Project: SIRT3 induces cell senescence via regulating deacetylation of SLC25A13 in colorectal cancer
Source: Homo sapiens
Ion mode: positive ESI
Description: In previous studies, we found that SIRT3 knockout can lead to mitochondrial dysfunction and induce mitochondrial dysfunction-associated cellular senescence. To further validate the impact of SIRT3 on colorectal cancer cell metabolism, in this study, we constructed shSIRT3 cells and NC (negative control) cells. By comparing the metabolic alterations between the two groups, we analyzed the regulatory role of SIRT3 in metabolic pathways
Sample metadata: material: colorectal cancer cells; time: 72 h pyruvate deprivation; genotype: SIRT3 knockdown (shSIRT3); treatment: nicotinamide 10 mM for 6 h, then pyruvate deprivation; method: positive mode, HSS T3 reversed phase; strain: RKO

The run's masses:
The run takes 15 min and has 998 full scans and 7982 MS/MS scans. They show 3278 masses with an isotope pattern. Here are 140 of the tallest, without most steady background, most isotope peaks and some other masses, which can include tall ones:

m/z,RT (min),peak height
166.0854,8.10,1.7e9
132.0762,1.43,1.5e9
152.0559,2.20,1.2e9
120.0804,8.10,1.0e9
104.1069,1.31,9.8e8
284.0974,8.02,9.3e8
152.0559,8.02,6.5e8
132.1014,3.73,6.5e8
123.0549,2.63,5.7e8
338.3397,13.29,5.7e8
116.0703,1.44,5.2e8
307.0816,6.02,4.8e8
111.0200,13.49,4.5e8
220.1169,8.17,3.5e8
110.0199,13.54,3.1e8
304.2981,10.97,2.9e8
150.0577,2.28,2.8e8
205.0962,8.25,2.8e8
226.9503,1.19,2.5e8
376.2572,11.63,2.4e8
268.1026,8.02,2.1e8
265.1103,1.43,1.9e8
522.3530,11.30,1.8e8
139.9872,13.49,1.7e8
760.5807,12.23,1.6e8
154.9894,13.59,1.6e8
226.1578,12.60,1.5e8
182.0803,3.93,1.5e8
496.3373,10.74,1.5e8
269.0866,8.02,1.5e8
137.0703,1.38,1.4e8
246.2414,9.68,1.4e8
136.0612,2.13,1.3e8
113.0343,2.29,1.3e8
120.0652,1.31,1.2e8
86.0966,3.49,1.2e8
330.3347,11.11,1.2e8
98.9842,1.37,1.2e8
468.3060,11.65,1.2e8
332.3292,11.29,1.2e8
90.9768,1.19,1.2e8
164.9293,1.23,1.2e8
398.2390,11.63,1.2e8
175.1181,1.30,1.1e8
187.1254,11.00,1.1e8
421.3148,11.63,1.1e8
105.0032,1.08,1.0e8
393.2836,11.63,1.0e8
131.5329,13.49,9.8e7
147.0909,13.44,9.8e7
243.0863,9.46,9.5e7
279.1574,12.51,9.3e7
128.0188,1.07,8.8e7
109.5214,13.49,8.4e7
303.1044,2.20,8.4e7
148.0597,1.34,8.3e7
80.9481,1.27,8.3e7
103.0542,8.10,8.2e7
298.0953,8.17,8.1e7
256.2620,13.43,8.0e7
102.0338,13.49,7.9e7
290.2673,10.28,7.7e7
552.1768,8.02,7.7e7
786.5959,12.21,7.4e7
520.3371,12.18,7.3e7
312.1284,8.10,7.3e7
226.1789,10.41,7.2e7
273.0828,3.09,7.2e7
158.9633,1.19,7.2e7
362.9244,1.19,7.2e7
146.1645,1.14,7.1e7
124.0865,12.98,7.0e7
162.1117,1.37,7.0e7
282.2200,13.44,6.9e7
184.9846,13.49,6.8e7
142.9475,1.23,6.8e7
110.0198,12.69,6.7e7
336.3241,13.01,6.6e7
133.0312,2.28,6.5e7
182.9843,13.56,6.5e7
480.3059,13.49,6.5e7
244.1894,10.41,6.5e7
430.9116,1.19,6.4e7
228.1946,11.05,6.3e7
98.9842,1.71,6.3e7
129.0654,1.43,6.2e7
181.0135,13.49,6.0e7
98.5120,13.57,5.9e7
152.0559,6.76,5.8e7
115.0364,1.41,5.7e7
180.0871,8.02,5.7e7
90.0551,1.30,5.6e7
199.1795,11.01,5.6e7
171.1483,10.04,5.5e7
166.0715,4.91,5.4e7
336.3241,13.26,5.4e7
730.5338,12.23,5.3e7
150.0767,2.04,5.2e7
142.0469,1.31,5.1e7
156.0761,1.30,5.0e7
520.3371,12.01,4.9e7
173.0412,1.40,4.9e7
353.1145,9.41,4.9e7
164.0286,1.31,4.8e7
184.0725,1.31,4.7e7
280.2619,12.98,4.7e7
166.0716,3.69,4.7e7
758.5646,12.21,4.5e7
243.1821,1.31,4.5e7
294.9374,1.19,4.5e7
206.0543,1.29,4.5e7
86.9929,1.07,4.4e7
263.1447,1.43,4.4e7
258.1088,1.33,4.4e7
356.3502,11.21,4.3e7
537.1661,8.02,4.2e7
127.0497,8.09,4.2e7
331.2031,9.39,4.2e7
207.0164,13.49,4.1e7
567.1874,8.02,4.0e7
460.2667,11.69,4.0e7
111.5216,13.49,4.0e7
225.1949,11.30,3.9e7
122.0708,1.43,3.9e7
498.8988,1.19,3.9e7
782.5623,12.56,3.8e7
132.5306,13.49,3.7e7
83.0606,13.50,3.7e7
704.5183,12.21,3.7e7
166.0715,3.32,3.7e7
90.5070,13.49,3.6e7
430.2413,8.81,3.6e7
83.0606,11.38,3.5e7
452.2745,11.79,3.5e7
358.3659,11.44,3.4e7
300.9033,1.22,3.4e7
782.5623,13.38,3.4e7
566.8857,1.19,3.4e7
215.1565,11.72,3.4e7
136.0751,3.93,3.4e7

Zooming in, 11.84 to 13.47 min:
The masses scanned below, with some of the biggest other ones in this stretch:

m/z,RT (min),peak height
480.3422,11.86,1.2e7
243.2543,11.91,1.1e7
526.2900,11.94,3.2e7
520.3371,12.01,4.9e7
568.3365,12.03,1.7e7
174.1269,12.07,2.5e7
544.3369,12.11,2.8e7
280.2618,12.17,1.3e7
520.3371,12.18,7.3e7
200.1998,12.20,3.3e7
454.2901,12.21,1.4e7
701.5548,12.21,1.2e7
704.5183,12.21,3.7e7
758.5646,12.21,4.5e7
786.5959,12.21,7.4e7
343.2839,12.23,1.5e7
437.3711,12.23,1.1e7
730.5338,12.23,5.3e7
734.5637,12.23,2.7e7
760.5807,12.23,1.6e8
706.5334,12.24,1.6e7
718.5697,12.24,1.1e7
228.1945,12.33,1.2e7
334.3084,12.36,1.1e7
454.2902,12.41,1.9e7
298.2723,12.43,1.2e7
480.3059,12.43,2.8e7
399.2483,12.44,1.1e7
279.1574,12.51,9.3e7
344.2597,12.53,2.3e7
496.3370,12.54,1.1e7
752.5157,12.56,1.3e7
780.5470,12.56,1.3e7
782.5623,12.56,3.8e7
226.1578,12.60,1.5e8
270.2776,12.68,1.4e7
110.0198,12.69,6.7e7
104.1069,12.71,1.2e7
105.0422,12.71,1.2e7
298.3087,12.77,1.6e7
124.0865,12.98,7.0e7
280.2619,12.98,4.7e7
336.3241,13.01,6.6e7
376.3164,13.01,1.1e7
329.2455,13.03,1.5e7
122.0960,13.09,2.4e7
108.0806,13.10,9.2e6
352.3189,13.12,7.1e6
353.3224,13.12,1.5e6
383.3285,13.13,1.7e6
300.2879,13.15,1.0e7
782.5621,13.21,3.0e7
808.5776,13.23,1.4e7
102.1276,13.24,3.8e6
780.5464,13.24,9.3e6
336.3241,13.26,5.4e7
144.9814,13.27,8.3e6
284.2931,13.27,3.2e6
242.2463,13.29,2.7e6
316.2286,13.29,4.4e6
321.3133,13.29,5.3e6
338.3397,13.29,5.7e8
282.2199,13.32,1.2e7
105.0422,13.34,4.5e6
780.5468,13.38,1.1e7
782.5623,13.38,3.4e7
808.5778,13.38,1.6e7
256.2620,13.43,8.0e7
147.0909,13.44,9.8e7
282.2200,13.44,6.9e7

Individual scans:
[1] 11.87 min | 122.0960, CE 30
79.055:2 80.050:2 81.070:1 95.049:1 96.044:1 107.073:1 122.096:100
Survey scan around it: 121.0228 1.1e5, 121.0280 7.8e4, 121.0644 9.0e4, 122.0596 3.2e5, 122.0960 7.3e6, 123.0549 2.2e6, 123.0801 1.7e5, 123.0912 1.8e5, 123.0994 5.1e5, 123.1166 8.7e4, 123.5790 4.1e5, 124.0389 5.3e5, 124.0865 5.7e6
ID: The ion is C8H12N+.
Peak formulas, by exact mass:
  m/z 79.055 C6H7+ (C2H5N lost)
  m/z 80.050 C5H6N+ (C3H6 lost)
  m/z 81.070 C6H9+ (C2H3N lost)
  m/z 107.073 C7H9N+•
  m/z 122.096 C8H12N+ precursor

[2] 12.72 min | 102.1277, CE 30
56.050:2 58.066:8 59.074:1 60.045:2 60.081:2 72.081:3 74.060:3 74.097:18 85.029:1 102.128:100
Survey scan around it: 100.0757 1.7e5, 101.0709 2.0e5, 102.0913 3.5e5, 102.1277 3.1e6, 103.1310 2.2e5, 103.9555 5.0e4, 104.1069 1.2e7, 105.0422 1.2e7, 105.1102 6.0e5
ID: Likely Triethylamine, CCN(CC)CC (C6H15N, [M+H]+). Class: Organonitrogen compounds.
Peak formulas, by exact mass:
  m/z 58.066 C3H8N+ (C3H8 lost)
  m/z 60.081 C3H10N+ (C3H6 lost)
  m/z 72.081 C4H10N+ (C2H6 lost)
  m/z 74.097 C4H12N+ (C2H4 lost)
  m/z 102.128 C6H16N+ precursor
Structure candidates for C6H15N [M+H]+, most likely first:
  Triethylamine, CCN(CC)CC, p=0.76
  something else, p=0.24

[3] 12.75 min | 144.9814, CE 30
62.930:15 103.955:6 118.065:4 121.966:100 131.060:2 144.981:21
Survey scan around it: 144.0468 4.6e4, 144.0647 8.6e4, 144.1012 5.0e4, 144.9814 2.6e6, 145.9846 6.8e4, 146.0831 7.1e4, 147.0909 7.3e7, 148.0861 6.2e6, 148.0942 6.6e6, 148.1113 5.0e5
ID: Likely inorganic or metal-containing ion.

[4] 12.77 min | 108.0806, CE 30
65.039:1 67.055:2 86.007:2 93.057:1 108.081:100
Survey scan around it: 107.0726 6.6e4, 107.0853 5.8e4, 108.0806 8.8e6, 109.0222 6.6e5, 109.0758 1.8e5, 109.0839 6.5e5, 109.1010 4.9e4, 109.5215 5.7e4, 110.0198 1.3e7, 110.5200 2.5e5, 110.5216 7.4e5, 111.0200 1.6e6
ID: The ion is C7H10N+.
Peak formulas, by exact mass:
  m/z 65.039 C5H5+ (C2H5N lost)
  m/z 67.055 C5H7+ (C2H3N lost)
  m/z 93.057 C6H7N+•
  m/z 108.081 C7H10N+ precursor

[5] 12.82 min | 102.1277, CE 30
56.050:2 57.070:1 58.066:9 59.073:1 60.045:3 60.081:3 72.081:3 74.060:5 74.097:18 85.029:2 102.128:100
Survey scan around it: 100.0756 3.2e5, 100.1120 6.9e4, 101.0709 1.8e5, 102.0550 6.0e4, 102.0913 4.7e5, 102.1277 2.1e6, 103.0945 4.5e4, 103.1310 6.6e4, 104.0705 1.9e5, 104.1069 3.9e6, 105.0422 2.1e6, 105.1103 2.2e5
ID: Likely Triethylamine, CCN(CC)CC (C6H15N, [M+H]+).
Peak formulas, by exact mass:
  m/z 57.070 C4H9+ (C2H7N lost)
  m/z 58.066 C3H8N+ (C3H8 lost)
  m/z 60.081 C3H10N+ (C3H6 lost)
  m/z 72.081 C4H10N+ (C2H6 lost)
  m/z 74.097 C4H12N+ (C2H4 lost)
  m/z 102.128 C6H16N+ precursor
Structure candidates for C6H15N [M+H]+, most likely first:
  Triethylamine, CCN(CC)CC, p=0.75
  something else, p=0.25

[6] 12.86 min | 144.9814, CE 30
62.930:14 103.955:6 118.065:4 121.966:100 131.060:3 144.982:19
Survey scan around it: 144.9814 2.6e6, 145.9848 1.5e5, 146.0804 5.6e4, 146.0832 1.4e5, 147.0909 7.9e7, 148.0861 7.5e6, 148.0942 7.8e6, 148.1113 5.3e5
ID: Likely inorganic or metal-containing ion.

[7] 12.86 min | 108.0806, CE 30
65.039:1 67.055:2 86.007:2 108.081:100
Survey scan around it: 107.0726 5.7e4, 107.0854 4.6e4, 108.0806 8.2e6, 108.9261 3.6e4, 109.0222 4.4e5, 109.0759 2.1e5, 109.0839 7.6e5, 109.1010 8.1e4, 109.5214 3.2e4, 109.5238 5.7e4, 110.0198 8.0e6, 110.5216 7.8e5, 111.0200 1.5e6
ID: Tentative composition C7H10N+.
Peak formulas, by exact mass:
  m/z 65.039 C5H5+ (C2H5N lost)
  m/z 67.055 C5H7+ (C2H3N lost)
  m/z 108.081 C7H10N+ precursor

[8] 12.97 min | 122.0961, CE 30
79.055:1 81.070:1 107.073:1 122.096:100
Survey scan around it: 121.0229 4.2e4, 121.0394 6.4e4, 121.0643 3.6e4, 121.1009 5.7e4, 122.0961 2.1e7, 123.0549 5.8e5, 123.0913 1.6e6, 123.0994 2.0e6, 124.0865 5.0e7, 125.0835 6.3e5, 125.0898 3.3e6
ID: The ion is C8H12N+.
Peak formulas, by exact mass:
  m/z 79.055 C6H7+ (C2H5N lost)
  m/z 81.070 C6H9+ (C2H3N lost)
  m/z 107.073 C7H9N+•
  m/z 122.096 C8H12N+ precursor

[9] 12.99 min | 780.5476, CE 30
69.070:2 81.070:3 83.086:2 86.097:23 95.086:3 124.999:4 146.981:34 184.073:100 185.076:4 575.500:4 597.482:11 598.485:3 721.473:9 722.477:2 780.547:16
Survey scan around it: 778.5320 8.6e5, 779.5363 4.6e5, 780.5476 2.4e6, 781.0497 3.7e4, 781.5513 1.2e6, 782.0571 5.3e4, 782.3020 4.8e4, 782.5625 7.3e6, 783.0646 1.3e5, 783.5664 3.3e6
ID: The ion is C42H80NNaO8P+. This ion alone may not settle the call.
Peak formulas, by exact mass:
  m/z 86.097 C5H12N+
  m/z 146.981 C2H5NaO4P+
  m/z 575.500 C35H68NaO4+
  m/z 780.547 C42H80NNaO8P+ precursor

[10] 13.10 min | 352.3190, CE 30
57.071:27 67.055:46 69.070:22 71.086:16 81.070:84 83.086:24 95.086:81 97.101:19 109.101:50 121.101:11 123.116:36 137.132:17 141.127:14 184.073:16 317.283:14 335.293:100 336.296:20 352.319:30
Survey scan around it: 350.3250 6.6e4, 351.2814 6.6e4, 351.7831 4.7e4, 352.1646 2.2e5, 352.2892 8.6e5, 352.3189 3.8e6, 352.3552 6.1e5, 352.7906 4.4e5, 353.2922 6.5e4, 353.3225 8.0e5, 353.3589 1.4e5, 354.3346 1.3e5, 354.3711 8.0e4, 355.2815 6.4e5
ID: Likely formula C22H38O2 ([M+NH4]+, ion C22H42NO2+).
Peak formulas, by exact mass:
  m/z 57.071 C4H9+
  m/z 67.055 C5H7+
  m/z 69.070 C5H9+
  m/z 71.086 C5H11+
  m/z 81.070 C6H9+
  m/z 83.086 C6H11+
  m/z 95.086 C7H11+
  m/z 97.101 C7H13+
  m/z 109.101 C8H13+
  m/z 121.101 C9H13+
  m/z 123.116 C9H15+
  m/z 137.132 C10H17+
  m/z 141.127 C9H17O+
  m/z 317.283 C22H37O+ (H2O + NH3 lost)
  m/z 335.293 C22H39O2+ (NH3 lost)
  m/z 352.319 C22H42NO2+ precursor

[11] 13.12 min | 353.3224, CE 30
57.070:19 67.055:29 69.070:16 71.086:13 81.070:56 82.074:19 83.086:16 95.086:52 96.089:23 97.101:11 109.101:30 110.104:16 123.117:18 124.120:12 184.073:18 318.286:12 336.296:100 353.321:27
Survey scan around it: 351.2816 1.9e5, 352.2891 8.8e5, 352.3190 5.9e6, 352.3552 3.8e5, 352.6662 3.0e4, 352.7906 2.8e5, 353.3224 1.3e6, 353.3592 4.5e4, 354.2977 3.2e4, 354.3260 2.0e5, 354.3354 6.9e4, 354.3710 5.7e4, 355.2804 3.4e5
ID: The ion is C22H42NO2+. The selected precursor is its M+1 isotope peak.

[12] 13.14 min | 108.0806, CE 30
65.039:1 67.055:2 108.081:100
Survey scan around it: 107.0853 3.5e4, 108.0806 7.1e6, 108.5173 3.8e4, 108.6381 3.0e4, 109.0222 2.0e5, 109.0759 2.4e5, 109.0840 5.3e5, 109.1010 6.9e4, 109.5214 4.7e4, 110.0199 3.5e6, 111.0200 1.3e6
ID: The ion is C7H10N+.
Peak formulas, by exact mass:
  m/z 65.039 C5H5+ (C2H5N lost)
  m/z 67.055 C5H7+ (C2H3N lost)
  m/z 108.081 C7H10N+ precursor

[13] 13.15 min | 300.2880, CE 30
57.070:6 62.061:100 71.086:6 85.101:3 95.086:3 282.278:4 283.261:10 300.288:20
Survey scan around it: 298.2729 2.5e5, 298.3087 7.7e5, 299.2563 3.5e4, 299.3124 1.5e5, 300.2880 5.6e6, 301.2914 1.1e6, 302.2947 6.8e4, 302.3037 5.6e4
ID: Likely Palmitoylethanolamide, CCCCCCCCCCCCCCCC(=O)NCCO or a close isomer (C18H37NO2, [M+H]+).
Peak formulas, by exact mass:
  m/z 57.070 C4H9+
  m/z 62.061 C2H8NO+
  m/z 71.086 C5H11+
  m/z 300.288 C18H38NO2+ precursor

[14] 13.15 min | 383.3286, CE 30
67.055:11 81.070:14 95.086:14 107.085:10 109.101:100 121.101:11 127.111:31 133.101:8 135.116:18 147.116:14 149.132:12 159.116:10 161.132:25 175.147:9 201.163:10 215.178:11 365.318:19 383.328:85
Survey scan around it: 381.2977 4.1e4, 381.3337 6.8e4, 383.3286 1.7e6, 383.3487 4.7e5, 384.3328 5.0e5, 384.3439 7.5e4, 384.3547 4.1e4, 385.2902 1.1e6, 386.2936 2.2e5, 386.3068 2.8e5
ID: The ion is C27H43O+. Class: Steroids and steroid derivatives.
Peak formulas, by exact mass:
  m/z 67.055 C5H7+
  m/z 81.070 C6H9+
  m/z 95.086 C7H11+
  m/z 107.085 C8H11+
  m/z 109.101 C8H13+
  m/z 121.101 C9H13+
  m/z 127.111 C8H15O+
  m/z 133.101 C10H13+
  m/z 135.116 C10H15+
  m/z 147.116 C11H15+
  m/z 149.132 C11H17+
  m/z 159.116 C12H15+
  m/z 161.132 C12H17+
  m/z 175.147 C13H19+
  m/z 201.163 C15H21+ (C12H22O lost)
  m/z 215.178 C16H23+ (C11H20O lost)
  m/z 383.328 C27H43O+ precursor

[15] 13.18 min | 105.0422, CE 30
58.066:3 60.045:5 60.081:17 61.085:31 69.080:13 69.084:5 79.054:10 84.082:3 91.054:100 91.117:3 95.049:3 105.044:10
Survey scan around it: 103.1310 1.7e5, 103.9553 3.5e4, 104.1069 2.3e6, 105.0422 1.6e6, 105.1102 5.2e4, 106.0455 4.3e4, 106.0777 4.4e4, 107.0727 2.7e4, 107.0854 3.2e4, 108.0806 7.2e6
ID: No formula scored well. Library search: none.

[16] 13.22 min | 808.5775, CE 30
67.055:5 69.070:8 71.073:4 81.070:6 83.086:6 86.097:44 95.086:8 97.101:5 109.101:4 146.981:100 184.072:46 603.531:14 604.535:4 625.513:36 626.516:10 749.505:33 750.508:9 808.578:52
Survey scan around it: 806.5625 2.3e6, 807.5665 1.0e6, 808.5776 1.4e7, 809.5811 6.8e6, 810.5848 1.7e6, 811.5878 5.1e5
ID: Likely formula C44H84NO8P ([M+Na]+, ion C44H84NNaO8P+). Class: Glycerophospholipids.
Peak formulas, by exact mass:
  m/z 67.055 C5H7+
  m/z 69.070 C5H9+
  m/z 81.070 C6H9+
  m/z 83.086 C6H11+
  m/z 86.097 C5H12N+
  m/z 95.086 C7H11+
  m/z 97.101 C7H13+
  m/z 109.101 C8H13+
  m/z 146.981 C2H5NaO4P+
  m/z 603.531 C37H72NaO4+
  m/z 808.578 C44H84NNaO8P+ precursor

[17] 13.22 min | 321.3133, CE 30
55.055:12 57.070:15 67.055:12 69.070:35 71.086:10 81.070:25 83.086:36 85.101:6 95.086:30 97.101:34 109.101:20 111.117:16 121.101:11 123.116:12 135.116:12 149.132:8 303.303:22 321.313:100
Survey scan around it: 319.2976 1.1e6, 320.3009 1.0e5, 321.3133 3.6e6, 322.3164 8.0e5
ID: The ion is C22H41O+.
Peak formulas, by exact mass:
  m/z 55.055 C4H7+
  m/z 57.070 C4H9+
  m/z 67.055 C5H7+
  m/z 69.070 C5H9+
  m/z 71.086 C5H11+
  m/z 81.070 C6H9+
  m/z 83.086 C6H11+
  m/z 85.101 C6H13+
  m/z 95.086 C7H11+
  m/z 97.101 C7H13+
  m/z 109.101 C8H13+
  m/z 111.117 C8H15+
  m/z 121.101 C9H13+
  m/z 123.116 C9H15+ (C13H26O lost)
  m/z 135.116 C10H15+ (C12H26O lost)
  m/z 149.132 C11H17+ (C11H24O lost)
  m/z 321.313 C22H41O+ precursor

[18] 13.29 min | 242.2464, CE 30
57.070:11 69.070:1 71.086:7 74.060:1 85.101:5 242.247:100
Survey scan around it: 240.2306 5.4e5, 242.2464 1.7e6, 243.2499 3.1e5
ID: The ion is C15H32NO+.
Peak formulas, by exact mass:
  m/z 57.070 C4H9+ (C11H23NO lost)
  m/z 69.070 C5H9+ (C10H23NO lost)
  m/z 71.086 C5H11+ (C10H21NO lost)
  m/z 74.060 C3H8NO+ (C12H24 lost)
  m/z 85.101 C6H13+ (C9H19NO lost)
  m/z 242.247 C15H32NO+ precursor

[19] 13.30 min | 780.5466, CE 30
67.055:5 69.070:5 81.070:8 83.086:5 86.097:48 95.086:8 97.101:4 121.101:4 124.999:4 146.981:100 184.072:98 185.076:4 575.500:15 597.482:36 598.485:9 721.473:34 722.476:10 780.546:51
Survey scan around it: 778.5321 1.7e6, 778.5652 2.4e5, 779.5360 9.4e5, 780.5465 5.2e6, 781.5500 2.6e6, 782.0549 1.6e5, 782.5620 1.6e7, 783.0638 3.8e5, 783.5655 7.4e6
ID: The ion is C42H80NNaO8P+.
Peak formulas, by exact mass:
  m/z 67.055 C5H7+
  m/z 69.070 C5H9+
  m/z 81.070 C6H9+
  m/z 83.086 C6H11+
  m/z 86.097 C5H12N+
  m/z 95.086 C7H11+
  m/z 121.101 C9H13+
  m/z 146.981 C2H5NaO4P+
  m/z 575.500 C35H68NaO4+
  m/z 780.546 C42H80NNaO8P+ precursor

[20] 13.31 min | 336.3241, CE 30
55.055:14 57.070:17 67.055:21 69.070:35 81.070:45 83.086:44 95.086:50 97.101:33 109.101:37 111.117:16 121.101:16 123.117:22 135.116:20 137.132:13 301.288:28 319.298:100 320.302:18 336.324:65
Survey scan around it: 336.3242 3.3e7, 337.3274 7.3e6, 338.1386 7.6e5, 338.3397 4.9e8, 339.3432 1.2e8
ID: Likely formula C22H41NO ([M+H]+, ion C22H42NO+).
Peak formulas, by exact mass:
  m/z 55.055 C4H7+
  m/z 57.070 C4H9+
  m/z 67.055 C5H7+
  m/z 69.070 C5H9+
  m/z 81.070 C6H9+
  m/z 83.086 C6H11+
  m/z 95.086 C7H11+
  m/z 97.101 C7H13+
  m/z 109.101 C8H13+
  m/z 111.117 C8H15+
  m/z 121.101 C9H13+
  m/z 123.117 C9H15+
  m/z 135.116 C10H15+
  m/z 137.132 C10H17+ (C12H25NO lost)
  m/z 301.288 C22H37+ (H2O + NH3 lost)
  m/z 319.298 C22H39O+ (NH3 lost)
  m/z 336.324 C22H42NO+ precursor

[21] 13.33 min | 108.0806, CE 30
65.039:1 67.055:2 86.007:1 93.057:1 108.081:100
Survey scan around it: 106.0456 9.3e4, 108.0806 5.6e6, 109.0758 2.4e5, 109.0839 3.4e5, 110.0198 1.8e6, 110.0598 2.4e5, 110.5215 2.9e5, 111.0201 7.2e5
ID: The ion is C7H10N+.
Peak formulas, by exact mass:
  m/z 65.039 C5H5+ (C2H5N lost)
  m/z 67.055 C5H7+ (C2H3N lost)
  m/z 93.057 C6H7N+•
  m/z 108.081 C7H10N+ precursor

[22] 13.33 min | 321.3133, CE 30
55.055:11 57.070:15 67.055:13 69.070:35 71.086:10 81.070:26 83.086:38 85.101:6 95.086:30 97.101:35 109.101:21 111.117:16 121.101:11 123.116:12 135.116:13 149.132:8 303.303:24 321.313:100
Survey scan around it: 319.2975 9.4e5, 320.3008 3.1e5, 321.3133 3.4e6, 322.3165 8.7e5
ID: The ion is C22H41O+.
Peak formulas, by exact mass:
  m/z 55.055 C4H7+
  m/z 57.070 C4H9+
  m/z 67.055 C5H7+
  m/z 69.070 C5H9+
  m/z 71.086 C5H11+
  m/z 81.070 C6H9+
  m/z 83.086 C6H11+
  m/z 85.101 C6H13+
  m/z 95.086 C7H11+
  m/z 97.101 C7H13+
  m/z 109.101 C8H13+
  m/z 111.117 C8H15+
  m/z 121.101 C9H13+
  m/z 123.116 C9H15+ (C13H26O lost)
  m/z 135.116 C10H15+ (C12H26O lost)
  m/z 149.132 C11H17+ (C11H24O lost)
  m/z 321.313 C22H41O+ precursor

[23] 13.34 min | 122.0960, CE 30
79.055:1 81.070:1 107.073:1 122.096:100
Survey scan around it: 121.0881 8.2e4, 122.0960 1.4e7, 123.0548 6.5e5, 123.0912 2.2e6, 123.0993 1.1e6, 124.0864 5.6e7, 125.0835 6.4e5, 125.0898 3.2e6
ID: The ion is C8H12N+.
Peak formulas, by exact mass:
  m/z 79.055 C6H7+ (C2H5N lost)
  m/z 81.070 C6H9+ (C2H3N lost)
  m/z 107.073 C7H9N+•
  m/z 122.096 C8H12N+ precursor

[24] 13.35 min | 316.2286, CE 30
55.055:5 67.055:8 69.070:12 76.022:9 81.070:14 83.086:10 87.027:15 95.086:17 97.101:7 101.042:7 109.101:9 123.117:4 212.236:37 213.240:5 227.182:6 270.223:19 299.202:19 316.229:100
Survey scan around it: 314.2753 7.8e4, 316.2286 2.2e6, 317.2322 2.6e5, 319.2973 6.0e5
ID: Likely formula C17H33NO2S ([M+H]+, ion C17H34NO2S+).
Peak formulas, by exact mass:
  m/z 55.055 C4H7+
  m/z 67.055 C5H7+
  m/z 69.070 C5H9+
  m/z 76.022 C2H6NS+
  m/z 81.070 C6H9+
  m/z 83.086 C6H11+
  m/z 87.027 C4H7S+
  m/z 95.086 C7H11+
  m/z 97.101 C7H13+
  m/z 101.042 C5H9S+
  m/z 109.101 C8H13+
  m/z 123.117 C9H15+ (C8H19NO2S lost)
  m/z 212.236 C14H30N+ (C3H4O2S lost)
  m/z 227.182 C14H27S+ (C3H7NO2 lost)
  m/z 299.202 C17H31O2S+ (NH3 lost)
  m/z 316.229 C17H34NO2S+ precursor
Structure candidates for C17H33NO2S [M+H]+, most likely first:
  2-tridecyl-1,3-thiazolidine-4-carboxylic acid, CCCCCCCCCCCCCC1NC(C(=O)O)CS1, p=0.42
  something else, p=0.58

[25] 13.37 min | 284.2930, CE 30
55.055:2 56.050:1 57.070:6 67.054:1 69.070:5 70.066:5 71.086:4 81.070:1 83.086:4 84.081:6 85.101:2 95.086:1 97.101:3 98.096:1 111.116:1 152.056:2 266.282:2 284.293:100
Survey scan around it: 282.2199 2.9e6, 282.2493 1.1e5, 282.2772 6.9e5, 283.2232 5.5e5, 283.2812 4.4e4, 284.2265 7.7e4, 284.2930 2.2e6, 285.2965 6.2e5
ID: Likely formula C18H37NO ([M+H]+, ion C18H38NO+).
Peak formulas, by exact mass:
  m/z 55.055 C4H7+
  m/z 56.050 C3H6N+
  m/z 57.070 C4H9+
  m/z 67.054 C5H7+
  m/z 69.070 C5H9+
  m/z 70.066 C4H8N+
  m/z 71.086 C5H11+
  m/z 81.070 C6H9+
  m/z 83.086 C6H11+
  m/z 84.081 C5H10N+
  m/z 85.101 C6H13+ (C12H25NO lost)
  m/z 95.086 C7H11+
  m/z 97.101 C7H13+ (C11H25NO lost)
  m/z 98.096 C6H12N+ (C12H26O lost)
  m/z 111.116 C8H15+ (C10H23NO lost)
  m/z 284.293 C18H38NO+ precursor
Structure candidates for C18H37NO [M+H]+, most likely first:
  N-octadecylidenehydroxylamine, CCCCCCCCCCCCCCCCCC=NO, p=0.18
  something else, p=0.82

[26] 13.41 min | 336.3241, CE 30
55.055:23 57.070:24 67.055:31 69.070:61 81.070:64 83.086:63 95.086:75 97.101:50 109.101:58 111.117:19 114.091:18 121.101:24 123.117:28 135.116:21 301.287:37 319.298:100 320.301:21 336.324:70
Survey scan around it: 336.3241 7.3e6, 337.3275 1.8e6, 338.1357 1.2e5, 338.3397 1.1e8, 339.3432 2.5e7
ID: Likely formula C22H41NO ([M+H]+, ion C22H42NO+).
Peak formulas, by exact mass:
  m/z 55.055 C4H7+
  m/z 57.070 C4H9+
  m/z 67.055 C5H7+
  m/z 69.070 C5H9+
  m/z 81.070 C6H9+
  m/z 83.086 C6H11+
  m/z 95.086 C7H11+
  m/z 97.101 C7H13+
  m/z 109.101 C8H13+
  m/z 111.117 C8H15+
  m/z 114.091 C6H12NO+
  m/z 121.101 C9H13+
  m/z 123.117 C9H15+
  m/z 135.116 C10H15+
  m/z 319.298 C22H39O+ (NH3 lost)
  m/z 336.324 C22H42NO+ precursor

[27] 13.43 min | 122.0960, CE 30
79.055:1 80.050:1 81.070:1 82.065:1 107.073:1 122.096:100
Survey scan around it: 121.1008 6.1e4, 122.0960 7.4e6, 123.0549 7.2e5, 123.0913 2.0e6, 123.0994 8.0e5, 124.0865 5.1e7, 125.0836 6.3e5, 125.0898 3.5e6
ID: The ion is C8H12N+.
Peak formulas, by exact mass:
  m/z 79.055 C6H7+ (C2H5N lost)
  m/z 80.050 C5H6N+ (C3H6 lost)
  m/z 81.070 C6H9+ (C2H3N lost)
  m/z 82.065 C5H8N+ (C3H4 lost)
  m/z 107.073 C7H9N+•
  m/z 122.096 C8H12N+ precursor

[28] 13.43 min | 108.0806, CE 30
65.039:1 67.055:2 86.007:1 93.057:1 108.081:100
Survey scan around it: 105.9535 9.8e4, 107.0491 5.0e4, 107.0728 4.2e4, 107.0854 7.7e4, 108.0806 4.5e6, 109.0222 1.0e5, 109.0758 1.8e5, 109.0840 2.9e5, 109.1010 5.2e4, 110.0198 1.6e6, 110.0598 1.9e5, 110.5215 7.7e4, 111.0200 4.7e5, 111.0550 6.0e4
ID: The ion is C7H10N+.
Peak formulas, by exact mass:
  m/z 65.039 C5H5+ (C2H5N lost)
  m/z 67.055 C5H7+ (C2H3N lost)
  m/z 93.057 C6H7N+•
  m/z 108.081 C7H10N+ precursor

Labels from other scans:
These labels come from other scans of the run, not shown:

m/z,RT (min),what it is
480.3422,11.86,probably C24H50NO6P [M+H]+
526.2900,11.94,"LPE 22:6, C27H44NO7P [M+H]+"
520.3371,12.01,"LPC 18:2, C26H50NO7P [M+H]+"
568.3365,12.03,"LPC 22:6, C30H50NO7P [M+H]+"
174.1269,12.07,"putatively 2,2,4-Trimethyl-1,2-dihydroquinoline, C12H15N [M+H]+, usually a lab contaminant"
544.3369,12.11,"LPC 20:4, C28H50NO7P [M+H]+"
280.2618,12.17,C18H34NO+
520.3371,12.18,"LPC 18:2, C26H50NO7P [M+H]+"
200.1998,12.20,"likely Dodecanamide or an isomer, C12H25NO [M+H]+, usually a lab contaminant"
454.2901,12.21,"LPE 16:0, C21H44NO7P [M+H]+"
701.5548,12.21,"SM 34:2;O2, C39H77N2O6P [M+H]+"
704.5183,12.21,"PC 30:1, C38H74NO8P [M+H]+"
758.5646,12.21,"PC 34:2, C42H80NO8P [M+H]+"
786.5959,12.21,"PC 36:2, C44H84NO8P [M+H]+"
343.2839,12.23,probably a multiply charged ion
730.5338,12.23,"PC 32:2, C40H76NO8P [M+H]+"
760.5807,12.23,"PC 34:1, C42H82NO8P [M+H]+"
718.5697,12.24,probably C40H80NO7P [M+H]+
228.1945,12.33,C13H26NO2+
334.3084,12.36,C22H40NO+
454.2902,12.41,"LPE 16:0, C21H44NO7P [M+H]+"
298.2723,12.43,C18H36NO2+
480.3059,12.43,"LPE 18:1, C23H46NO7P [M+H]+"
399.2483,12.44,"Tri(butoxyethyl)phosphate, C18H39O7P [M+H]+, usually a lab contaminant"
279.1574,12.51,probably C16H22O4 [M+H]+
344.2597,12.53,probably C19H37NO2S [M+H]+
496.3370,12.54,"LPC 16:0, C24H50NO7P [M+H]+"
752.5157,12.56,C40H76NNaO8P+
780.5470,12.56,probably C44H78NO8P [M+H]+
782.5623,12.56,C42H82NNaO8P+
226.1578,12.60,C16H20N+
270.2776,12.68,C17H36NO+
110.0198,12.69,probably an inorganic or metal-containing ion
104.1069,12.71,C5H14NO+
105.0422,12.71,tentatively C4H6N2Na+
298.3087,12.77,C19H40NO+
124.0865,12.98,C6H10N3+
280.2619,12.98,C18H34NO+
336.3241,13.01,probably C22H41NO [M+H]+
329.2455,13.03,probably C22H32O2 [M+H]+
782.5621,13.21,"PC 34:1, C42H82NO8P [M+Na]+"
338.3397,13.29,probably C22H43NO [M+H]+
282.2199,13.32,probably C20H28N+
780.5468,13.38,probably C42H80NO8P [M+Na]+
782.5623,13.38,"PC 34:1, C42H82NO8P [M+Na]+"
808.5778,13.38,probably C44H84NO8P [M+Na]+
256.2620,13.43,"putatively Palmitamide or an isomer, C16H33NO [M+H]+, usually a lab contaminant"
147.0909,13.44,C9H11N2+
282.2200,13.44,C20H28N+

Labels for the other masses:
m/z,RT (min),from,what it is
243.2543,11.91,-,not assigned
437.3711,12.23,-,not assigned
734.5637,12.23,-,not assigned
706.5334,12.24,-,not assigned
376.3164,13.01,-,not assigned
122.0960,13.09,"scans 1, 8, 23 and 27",C8H12N+
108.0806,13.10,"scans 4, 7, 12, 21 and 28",C7H10N+
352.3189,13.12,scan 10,probably C22H38O2 [M+NH4]+
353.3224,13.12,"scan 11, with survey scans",probably an isotope peak of 352.3189
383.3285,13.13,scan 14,C27H43O+
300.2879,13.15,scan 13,"likely Palmitoylethanolamide or an isomer, C18H37NO2 [M+H]+"
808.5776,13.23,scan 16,probably C44H84NO8P [M+Na]+
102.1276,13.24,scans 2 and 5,"likely Triethylamine, C6H15N [M+H]+, usually a lab contaminant"
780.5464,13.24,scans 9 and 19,probably C42H80NNaO8P+
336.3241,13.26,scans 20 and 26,probably C22H41NO [M+H]+
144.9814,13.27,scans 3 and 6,probably an inorganic or metal-containing ion
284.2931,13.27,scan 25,probably C18H37NO [M+H]+
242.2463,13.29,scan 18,C15H32NO+
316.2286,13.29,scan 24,probably C17H33NO2S [M+H]+
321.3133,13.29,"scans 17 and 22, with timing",probably [M+H-NH3]+ of the molecule that gives 338.3397 (C22H43NO)
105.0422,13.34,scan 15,not assigned

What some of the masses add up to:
- At 13.29 min, 2 masses probably come from one molecule, C22H43NO: 338.3397 [M+H]+ and 321.3133 [M+H-NH3]+.